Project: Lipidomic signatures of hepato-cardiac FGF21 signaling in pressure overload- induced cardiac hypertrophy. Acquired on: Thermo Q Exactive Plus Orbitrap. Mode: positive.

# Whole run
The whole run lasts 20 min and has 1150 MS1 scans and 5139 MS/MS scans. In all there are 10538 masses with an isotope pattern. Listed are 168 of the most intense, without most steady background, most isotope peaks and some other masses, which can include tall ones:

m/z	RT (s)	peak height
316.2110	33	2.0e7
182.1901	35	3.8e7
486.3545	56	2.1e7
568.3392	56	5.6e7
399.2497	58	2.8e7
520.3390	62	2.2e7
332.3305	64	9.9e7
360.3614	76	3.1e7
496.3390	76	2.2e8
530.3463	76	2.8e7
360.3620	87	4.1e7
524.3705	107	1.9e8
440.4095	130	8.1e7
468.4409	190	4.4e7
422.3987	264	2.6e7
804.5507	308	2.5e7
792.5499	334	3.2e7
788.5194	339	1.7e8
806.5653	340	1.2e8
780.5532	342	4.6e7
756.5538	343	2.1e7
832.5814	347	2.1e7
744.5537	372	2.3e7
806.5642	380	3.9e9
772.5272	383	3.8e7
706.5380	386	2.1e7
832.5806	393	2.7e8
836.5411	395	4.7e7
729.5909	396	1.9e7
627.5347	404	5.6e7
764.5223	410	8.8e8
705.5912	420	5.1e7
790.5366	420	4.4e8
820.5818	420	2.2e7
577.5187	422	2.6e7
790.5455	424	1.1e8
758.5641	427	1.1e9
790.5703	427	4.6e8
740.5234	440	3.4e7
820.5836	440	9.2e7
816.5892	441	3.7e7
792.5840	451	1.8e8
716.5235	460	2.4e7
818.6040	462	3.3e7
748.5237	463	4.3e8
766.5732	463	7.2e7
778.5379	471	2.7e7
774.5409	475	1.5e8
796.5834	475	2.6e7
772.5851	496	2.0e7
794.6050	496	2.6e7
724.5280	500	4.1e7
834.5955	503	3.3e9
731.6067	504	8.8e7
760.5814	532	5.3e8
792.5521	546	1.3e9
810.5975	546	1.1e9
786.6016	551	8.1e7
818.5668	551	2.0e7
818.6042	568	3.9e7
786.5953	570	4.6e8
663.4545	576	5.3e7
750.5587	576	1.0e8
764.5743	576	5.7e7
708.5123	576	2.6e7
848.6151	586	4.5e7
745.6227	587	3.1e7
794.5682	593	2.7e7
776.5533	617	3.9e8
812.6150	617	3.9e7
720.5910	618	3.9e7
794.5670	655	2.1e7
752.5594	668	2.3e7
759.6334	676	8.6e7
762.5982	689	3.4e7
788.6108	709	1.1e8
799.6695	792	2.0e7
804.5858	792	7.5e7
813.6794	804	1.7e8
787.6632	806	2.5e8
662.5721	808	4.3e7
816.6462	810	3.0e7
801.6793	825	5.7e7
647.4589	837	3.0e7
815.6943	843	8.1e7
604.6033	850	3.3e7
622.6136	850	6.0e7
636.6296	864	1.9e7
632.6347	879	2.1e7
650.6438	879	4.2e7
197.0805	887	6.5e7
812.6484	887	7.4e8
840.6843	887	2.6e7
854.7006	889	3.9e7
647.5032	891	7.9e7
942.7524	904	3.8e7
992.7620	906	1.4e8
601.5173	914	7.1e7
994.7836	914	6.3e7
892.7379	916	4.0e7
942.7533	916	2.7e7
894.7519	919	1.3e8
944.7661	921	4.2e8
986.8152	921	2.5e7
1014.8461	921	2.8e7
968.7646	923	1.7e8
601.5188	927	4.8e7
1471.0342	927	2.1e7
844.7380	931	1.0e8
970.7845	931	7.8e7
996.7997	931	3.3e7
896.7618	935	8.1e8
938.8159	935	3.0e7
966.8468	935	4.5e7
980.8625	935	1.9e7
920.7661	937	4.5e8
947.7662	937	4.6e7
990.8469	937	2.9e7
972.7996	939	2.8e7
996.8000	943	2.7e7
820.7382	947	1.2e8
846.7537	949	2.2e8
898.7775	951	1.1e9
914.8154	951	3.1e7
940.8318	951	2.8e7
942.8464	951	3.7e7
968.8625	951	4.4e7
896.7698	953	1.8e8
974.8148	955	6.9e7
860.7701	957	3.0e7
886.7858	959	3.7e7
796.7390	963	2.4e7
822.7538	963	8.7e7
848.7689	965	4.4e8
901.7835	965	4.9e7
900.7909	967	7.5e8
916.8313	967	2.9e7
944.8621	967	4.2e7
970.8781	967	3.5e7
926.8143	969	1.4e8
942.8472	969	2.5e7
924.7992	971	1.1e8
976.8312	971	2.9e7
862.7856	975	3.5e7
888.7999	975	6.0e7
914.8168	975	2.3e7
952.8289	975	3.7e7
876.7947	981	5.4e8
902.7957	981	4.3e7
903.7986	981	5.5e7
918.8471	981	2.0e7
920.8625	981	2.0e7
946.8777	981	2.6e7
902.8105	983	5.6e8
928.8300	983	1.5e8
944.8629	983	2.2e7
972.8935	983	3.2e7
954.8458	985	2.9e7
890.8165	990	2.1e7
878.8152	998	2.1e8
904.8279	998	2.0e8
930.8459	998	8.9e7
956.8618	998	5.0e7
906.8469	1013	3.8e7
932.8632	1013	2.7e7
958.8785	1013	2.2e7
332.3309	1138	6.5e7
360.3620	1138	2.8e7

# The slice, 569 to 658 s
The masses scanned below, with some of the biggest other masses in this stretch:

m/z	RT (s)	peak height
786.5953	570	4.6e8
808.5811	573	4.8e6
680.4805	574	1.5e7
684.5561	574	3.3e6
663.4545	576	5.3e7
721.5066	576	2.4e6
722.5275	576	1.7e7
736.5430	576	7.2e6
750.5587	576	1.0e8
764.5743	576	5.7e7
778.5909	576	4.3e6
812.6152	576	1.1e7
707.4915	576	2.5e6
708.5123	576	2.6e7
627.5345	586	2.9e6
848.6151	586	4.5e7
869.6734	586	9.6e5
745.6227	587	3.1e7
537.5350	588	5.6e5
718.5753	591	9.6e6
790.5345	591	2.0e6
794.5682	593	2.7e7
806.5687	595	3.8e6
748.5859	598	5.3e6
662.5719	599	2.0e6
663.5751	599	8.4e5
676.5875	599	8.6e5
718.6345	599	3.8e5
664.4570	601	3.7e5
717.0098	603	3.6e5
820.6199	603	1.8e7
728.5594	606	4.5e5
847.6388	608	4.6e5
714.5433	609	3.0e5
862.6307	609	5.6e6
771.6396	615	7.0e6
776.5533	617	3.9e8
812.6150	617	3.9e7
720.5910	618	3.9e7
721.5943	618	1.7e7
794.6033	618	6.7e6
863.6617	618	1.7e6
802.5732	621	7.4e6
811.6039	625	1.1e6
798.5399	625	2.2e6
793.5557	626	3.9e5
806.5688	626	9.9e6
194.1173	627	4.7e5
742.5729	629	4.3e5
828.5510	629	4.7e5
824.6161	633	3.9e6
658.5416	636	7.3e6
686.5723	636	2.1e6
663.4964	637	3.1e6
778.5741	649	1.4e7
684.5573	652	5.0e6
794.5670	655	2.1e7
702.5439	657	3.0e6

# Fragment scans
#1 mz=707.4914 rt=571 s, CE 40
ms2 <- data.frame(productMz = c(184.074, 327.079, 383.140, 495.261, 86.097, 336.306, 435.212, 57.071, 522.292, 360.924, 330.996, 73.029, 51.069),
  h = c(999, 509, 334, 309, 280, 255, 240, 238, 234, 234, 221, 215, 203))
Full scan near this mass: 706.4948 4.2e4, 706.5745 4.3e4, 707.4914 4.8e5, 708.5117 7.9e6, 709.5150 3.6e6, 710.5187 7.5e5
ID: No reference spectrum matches. No confident formula. Low-mass fragments fit 86.097 C5H12N+, 73.029 C3H5O2+, 57.071 C4H9+.

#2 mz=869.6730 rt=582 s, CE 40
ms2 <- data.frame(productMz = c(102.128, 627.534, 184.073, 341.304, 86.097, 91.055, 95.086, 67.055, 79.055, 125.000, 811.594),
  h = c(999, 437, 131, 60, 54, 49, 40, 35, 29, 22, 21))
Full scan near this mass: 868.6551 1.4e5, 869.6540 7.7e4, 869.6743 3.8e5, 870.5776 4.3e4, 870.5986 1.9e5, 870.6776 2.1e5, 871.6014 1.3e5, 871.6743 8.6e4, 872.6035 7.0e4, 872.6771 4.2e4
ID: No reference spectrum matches. No confident formula. Low-mass fragments fit 102.128 C6H16N+, 86.097 C5H12N+.

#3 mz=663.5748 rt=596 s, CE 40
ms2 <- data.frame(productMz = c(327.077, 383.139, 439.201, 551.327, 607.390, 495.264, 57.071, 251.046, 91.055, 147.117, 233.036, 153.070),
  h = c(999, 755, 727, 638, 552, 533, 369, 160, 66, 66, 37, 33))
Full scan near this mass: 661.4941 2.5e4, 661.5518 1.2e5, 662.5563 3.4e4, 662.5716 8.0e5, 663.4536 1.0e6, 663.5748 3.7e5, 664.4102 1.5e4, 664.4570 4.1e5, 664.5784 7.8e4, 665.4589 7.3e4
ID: Best ion formula, uncertain: C41H76NO5+. What was isolated is the M+1 isotope of that ion. The spectrum may be mixed.

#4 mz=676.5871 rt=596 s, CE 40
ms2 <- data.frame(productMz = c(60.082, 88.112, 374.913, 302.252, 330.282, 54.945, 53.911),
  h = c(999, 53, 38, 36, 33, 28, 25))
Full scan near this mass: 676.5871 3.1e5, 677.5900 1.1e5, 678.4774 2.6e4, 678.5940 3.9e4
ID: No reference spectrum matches. No confident formula. Low-mass fragments fit 88.112 C5H14N+, 60.082 C3H10N+.

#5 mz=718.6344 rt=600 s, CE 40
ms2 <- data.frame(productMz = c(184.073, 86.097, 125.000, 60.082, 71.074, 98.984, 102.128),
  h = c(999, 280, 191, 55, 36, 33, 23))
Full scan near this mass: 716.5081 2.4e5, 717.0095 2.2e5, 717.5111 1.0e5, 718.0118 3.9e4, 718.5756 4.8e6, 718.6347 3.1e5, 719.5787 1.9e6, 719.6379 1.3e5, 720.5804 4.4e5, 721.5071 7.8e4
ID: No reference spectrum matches. No confident formula. Low-mass fragments fit 86.097 C5H12N+, 60.082 C3H10N+. The spectrum may be mixed.

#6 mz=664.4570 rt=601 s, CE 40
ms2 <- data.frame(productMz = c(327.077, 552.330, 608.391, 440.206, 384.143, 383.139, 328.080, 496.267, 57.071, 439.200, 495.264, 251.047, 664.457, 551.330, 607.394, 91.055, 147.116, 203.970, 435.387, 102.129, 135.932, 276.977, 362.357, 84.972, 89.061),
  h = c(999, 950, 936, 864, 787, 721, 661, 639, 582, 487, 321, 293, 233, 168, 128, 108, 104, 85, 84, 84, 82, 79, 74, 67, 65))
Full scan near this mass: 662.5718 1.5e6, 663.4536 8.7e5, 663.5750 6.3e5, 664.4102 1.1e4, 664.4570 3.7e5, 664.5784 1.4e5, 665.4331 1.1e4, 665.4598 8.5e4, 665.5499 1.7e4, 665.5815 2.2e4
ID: The ion is C42H64O4P+. What was isolated is the M+1 isotope of that ion.

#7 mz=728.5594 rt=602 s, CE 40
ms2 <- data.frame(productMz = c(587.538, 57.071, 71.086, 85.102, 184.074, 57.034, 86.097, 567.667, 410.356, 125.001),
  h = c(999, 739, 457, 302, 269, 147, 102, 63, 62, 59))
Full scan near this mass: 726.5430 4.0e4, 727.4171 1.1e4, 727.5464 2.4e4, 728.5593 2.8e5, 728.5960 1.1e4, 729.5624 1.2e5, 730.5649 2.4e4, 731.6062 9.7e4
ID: Best ion formula, uncertain: C41H79NO7P+. Likely class: Glycerophospholipids.
Annotated peaks:
  m/z 57.034 C3H5O+
  m/z 57.071 C4H9+
  m/z 71.086 C5H11+
  m/z 85.102 C6H13+
  m/z 86.097 C5H12N+
  m/z 125.001 C2H6O4P+
  m/z 184.074 C5H15NO4P+

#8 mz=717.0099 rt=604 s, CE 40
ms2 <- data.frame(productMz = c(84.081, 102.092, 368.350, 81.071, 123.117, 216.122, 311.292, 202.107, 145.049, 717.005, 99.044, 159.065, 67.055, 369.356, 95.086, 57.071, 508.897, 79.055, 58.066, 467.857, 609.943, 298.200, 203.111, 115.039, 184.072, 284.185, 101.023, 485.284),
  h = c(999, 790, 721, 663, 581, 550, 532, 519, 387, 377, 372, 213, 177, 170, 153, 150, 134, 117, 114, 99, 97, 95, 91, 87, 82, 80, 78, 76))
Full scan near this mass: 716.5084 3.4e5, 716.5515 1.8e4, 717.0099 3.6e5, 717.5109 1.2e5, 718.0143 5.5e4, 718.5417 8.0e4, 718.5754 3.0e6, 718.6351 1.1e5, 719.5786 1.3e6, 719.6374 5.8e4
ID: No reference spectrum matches. No confident formula. Low-mass fragments fit 123.117 C9H15+, 115.039 C5H7O3+, 101.023 C4H5O3+, 95.086 C7H11+, 84.081 C5H10N+, 81.071 C6H9+, 79.055 C6H7+, 67.055 C5H7+, 58.066 C3H8N+, 57.071 C4H9+. Possible markers: 84.081 (lysine or pipecolate immonium).

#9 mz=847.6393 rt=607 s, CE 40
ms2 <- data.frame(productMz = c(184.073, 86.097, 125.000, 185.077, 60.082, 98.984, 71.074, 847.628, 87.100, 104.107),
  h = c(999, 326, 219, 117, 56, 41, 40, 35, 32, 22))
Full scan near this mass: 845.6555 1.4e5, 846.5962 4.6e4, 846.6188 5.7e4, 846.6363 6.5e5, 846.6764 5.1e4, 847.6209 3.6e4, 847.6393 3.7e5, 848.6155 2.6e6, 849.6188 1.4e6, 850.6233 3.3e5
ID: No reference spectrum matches. No confident formula. Low-mass fragments fit 86.097 C5H12N+, 60.082 C3H10N+.

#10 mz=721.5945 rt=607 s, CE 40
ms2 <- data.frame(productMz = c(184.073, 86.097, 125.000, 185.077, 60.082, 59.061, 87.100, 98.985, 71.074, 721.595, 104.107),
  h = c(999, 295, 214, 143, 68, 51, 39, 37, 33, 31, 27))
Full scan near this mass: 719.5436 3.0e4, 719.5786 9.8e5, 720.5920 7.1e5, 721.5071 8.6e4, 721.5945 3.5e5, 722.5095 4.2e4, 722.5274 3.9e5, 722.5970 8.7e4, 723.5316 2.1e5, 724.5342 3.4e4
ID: The ion is C40H83NO7P+. Likely class: Glycerophospholipids. What was isolated is the M+1 isotope of that ion.

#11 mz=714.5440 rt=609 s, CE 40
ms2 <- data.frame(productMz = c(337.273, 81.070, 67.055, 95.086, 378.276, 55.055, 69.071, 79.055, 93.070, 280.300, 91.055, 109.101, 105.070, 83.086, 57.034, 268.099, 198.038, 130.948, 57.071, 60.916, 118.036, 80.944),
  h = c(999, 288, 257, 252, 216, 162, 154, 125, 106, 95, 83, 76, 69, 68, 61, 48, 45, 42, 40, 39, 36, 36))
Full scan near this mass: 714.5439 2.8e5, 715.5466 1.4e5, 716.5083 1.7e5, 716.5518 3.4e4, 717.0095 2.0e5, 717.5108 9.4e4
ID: The ion is C40H77NO7P+. Likely class: Glycerophospholipids.
Annotated peaks:
  m/z 55.055 C4H7+
  m/z 57.034 C3H5O+
  m/z 67.055 C5H7+
  m/z 69.071 C5H9+
  m/z 79.055 C6H7+
  m/z 81.070 C6H9+
  m/z 83.086 C6H11+
  m/z 91.055 C7H7+
  m/z 93.070 C7H9+
  m/z 95.086 C7H11+
  m/z 105.070 C8H9+
  m/z 109.101 C8H13+
  m/z 280.300 C19H38N+
  m/z 378.276 C19H41NO4P+

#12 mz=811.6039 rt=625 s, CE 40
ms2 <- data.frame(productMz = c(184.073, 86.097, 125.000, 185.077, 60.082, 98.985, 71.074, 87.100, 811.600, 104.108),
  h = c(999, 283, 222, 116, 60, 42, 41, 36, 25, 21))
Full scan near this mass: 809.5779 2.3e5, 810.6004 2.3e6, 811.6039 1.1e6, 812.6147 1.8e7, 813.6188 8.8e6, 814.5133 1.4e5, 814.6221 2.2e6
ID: Likely the lipid PC 38:4 (C46H84NO8P, [M+H]+). What was isolated is the M+1 isotope of that ion.

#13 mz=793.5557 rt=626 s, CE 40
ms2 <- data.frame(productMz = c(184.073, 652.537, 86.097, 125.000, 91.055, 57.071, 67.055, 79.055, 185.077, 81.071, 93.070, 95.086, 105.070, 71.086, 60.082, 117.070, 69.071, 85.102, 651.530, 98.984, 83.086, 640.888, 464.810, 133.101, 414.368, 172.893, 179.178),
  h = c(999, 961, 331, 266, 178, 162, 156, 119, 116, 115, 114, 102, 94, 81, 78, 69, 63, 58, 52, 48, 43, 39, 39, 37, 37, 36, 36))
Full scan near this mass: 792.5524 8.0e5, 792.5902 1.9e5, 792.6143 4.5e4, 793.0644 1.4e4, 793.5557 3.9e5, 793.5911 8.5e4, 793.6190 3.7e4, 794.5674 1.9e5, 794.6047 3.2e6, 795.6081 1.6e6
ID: Best ion formula, uncertain: C45H79NO8P+. What was isolated is the M+1 isotope of that ion.

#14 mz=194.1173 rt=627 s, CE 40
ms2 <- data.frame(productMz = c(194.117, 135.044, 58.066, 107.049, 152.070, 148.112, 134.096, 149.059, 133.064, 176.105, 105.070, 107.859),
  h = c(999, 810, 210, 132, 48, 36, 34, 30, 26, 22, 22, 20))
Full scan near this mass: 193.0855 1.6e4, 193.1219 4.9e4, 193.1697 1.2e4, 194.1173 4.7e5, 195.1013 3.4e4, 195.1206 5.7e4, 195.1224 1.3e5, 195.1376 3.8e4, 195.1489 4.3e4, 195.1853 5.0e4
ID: Tentatively (4-carboxyphenyl)methyl-trimethylazanium, C[N+](C)(C)Cc1ccc(C(=O)O)cc1 (C11H16NO2, [M]+).
Chance of each structure for C11H16NO2 [M]+:
  (4-carboxyphenyl)methyl-trimethylazanium, C[N+](C)(C)Cc1ccc(C(=O)O)cc1 56%
  (3-carboxyphenyl)methyl-trimethylazanium, C[N+](C)(C)Cc1cccc(C(=O)O)c1 6%
  other 38%
Annotated peaks:
  m/z 58.066 C3H8N+
  m/z 107.049 C7H7O+ (C4H9NO lost)
  m/z 134.096 C9H12N+ (C2H4O2 lost)
  m/z 135.044 C8H7O2+ (C3H9N lost)
  m/z 148.112 C10H14N+ (CH2O2 lost)
  m/z 152.070 C8H10NO2+ (C3H6 lost)
  m/z 194.117 precursor

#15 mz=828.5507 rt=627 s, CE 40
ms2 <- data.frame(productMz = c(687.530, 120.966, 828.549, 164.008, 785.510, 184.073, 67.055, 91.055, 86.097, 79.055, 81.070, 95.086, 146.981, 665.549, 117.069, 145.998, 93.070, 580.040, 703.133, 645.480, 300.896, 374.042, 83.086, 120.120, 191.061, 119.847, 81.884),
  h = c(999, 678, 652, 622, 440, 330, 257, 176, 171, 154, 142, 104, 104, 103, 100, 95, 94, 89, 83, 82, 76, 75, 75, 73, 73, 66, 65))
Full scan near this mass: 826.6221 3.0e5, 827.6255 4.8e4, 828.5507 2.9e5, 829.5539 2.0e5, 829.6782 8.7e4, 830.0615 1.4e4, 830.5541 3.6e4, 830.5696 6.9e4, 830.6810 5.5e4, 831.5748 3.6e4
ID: Best ion formula, uncertain: C46H80NNaO8P+. Likely class: Glycerophospholipids.
Annotated peaks:
  m/z 67.055 C5H7+
  m/z 79.055 C6H7+
  m/z 81.070 C6H9+
  m/z 83.086 C6H11+
  m/z 86.097 C5H12N+
  m/z 91.055 C7H7+
  m/z 93.070 C7H9+
  m/z 95.086 C7H11+
  m/z 117.069 C9H9+
  m/z 145.998 C2H6NNaO3P+
  m/z 146.981 C2H5NaO4P+
  m/z 164.008 C6H5NaO4+•
  m/z 785.510 C44H75NaO8P+ (C2H5N lost)
  m/z 828.549 precursor

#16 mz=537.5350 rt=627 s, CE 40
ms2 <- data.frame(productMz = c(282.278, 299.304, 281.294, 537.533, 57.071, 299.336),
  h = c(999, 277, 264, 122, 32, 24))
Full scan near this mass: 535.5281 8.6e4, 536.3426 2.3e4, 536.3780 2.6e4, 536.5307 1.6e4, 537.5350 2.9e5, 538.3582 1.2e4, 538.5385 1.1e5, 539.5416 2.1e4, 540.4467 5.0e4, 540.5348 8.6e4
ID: Best ion formula, uncertain: C34H69N2O2+. The call may need more than this one scan.

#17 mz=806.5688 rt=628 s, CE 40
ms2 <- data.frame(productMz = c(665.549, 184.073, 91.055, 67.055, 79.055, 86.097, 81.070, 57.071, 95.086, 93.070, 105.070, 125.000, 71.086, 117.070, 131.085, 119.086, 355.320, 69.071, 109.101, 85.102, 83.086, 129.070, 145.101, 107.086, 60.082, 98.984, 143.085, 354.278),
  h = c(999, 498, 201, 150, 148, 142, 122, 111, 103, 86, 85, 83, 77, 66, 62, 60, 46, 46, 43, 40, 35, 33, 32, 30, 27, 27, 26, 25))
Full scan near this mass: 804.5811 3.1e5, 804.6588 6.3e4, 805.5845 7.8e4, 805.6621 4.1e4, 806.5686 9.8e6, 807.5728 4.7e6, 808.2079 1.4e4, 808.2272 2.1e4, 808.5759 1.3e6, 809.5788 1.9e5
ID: The ion is C46H81NO8P+.
Annotated peaks:
  m/z 57.071 C4H9+
  m/z 67.055 C5H7+
  m/z 69.071 C5H9+
  m/z 71.086 C5H11+
  m/z 79.055 C6H7+
  m/z 81.070 C6H9+
  m/z 85.102 C6H13+
  m/z 86.097 C5H12N+
  m/z 91.055 C7H7+
  m/z 93.070 C7H9+
  m/z 95.086 C7H11+
  m/z 105.070 C8H9+
  m/z 109.101 C8H13+
  m/z 117.070 C9H9+
  m/z 119.086 C9H11+
  m/z 125.000 C2H6O4P+
  m/z 131.085 C10H11+
  m/z 184.073 C5H15NO4P+
  m/z 355.320 C22H43O3+

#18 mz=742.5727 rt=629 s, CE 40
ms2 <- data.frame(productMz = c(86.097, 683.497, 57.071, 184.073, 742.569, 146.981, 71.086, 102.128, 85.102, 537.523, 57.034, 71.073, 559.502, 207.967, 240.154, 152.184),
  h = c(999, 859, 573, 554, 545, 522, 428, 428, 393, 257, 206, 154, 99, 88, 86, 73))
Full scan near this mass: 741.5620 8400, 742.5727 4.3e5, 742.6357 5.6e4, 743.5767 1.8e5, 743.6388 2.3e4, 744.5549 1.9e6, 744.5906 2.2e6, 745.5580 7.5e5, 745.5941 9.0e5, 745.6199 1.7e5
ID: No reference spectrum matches. Formula candidates: C40H82NNaO7P+ 0.56. The first would be C40H82NO7P as [M+Na]+. Under C40H82NNaO7P+: fragments: 683.497 C37H73NaO7P+, 537.523 C35H69O3+, 146.981 C2H5NaO4P+, 102.128 C6H16N+, 86.097 C5H12N+, 85.102 C6H13+, 71.086 C5H11+, 57.071 C4H9+, 57.034 C3H5O+.

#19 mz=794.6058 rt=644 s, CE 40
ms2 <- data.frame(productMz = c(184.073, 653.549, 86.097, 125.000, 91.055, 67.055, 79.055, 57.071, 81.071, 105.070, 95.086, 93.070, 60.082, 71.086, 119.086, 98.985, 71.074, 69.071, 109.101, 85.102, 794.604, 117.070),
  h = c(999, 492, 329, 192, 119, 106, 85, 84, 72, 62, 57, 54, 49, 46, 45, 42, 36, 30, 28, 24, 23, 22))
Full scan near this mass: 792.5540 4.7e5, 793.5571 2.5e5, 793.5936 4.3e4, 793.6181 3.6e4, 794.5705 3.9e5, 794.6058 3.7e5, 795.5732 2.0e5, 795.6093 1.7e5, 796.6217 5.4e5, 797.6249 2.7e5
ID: [M+H]+ of PC O-38:5, C46H84NO7P.
Annotated peaks:
  m/z 57.071 C4H9+
  m/z 60.082 C3H10N+
  m/z 67.055 C5H7+
  m/z 71.086 C5H11+
  m/z 79.055 C6H7+
  m/z 81.071 C6H9+
  m/z 86.097 C5H12N+
  m/z 91.055 C7H7+
  m/z 93.070 C7H9+
  m/z 95.086 C7H11+
  m/z 98.985 H4O4P+
  m/z 105.070 C8H9+
  m/z 119.086 C9H11+
  m/z 125.000 C2H6O4P+
  m/z 184.073 C5H15NO4P+
  m/z 794.604 precursor

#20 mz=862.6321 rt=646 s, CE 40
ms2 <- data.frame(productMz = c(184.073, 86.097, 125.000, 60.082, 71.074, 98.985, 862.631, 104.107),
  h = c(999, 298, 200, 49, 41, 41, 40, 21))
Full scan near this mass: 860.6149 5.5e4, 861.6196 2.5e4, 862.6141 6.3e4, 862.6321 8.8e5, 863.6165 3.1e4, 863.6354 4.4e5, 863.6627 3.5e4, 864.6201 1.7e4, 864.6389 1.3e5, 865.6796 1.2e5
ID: [M+H]+ of PC 42:6, C50H88NO8P (rule-based lipid annotation).
Annotated peaks:
  m/z 60.082 C3H10N+
  m/z 86.097 C5H12N+
  m/z 98.985 H4O4P+
  m/z 125.000 C2H6O4P+
  m/z 184.073 C5H15NO4P+
  m/z 862.631 precursor

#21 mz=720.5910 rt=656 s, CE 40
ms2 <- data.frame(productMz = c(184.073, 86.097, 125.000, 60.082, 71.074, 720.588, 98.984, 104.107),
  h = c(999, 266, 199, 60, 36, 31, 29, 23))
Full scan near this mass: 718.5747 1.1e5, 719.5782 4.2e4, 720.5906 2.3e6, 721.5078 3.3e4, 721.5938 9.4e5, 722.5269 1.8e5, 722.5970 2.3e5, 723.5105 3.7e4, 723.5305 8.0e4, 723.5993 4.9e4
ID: ether phosphatidylcholine; PC O-32:0; C40H82NO7P; [M+H]+.
Annotated peaks:
  m/z 60.082 C3H10N+
  m/z 86.097 C5H12N+
  m/z 125.000 C2H6O4P+
  m/z 184.073 C5H15NO4P+
  m/z 720.588 precursor

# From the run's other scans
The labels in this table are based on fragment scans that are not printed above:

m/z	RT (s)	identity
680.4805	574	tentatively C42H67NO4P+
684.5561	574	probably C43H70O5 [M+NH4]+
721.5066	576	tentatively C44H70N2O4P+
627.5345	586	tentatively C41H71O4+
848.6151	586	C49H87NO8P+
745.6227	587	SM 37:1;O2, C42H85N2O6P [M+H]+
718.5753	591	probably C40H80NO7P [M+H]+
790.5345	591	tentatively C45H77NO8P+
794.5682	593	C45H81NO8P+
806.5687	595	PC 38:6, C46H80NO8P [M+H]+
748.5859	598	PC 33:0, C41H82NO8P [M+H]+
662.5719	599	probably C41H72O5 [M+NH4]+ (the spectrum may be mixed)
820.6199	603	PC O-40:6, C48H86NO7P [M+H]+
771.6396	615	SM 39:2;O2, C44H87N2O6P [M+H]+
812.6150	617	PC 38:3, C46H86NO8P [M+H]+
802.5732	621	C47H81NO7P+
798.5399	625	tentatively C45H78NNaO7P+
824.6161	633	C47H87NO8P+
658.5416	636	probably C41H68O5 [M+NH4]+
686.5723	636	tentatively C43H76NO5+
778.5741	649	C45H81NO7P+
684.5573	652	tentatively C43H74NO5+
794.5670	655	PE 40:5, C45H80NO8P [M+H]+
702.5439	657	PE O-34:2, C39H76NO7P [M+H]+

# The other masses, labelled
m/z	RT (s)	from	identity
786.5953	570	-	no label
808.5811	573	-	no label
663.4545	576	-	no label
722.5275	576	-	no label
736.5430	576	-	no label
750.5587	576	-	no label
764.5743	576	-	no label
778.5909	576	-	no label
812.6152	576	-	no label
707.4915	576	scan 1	no label
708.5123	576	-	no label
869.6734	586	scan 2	no label
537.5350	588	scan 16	tentatively C34H69N2O2+
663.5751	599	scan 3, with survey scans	probably an isotope peak of 662.5719
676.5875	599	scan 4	no label
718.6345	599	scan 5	no label
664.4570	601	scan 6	perhaps an isotope peak of C42H64O4P+
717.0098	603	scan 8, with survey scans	probably an isotope peak of 716.5082
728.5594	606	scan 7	tentatively C41H79NO7P+
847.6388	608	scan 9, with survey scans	probably an isotope peak of 846.6360
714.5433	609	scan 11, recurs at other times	C40H77NO7P+ (perhaps background, or a peak's tail)
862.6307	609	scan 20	PC 42:6, C50H88NO8P [M+H]+
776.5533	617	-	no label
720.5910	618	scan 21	PC O-32:0, C40H82NO7P [M+H]+
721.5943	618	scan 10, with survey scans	probably an isotope peak of 720.5910
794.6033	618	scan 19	PC O-38:5, C46H84NO7P [M+H]+
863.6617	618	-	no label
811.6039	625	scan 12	perhaps an isotope peak of C46H85NO8P+
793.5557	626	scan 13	perhaps an isotope peak of C45H79NO8P+
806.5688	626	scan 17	C46H81NO8P+
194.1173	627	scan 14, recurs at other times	tentatively (4-carboxyphenyl)methyl-trimethylazanium, C11H16NO2 [M]+, usually a lab contaminant (perhaps background, or a peak's tail)
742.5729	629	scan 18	no label
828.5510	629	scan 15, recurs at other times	tentatively C46H80NNaO8P+ (perhaps background, or a peak's tail)
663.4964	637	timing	probably [M+Na]+ of the molecule that gives 658.5416 (C41H68O5)

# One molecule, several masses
- At 636 s, 2 masses probably come from one molecule, C41H68O5: 658.5416 [M+NH4]+ and 663.4964 [M+Na]+.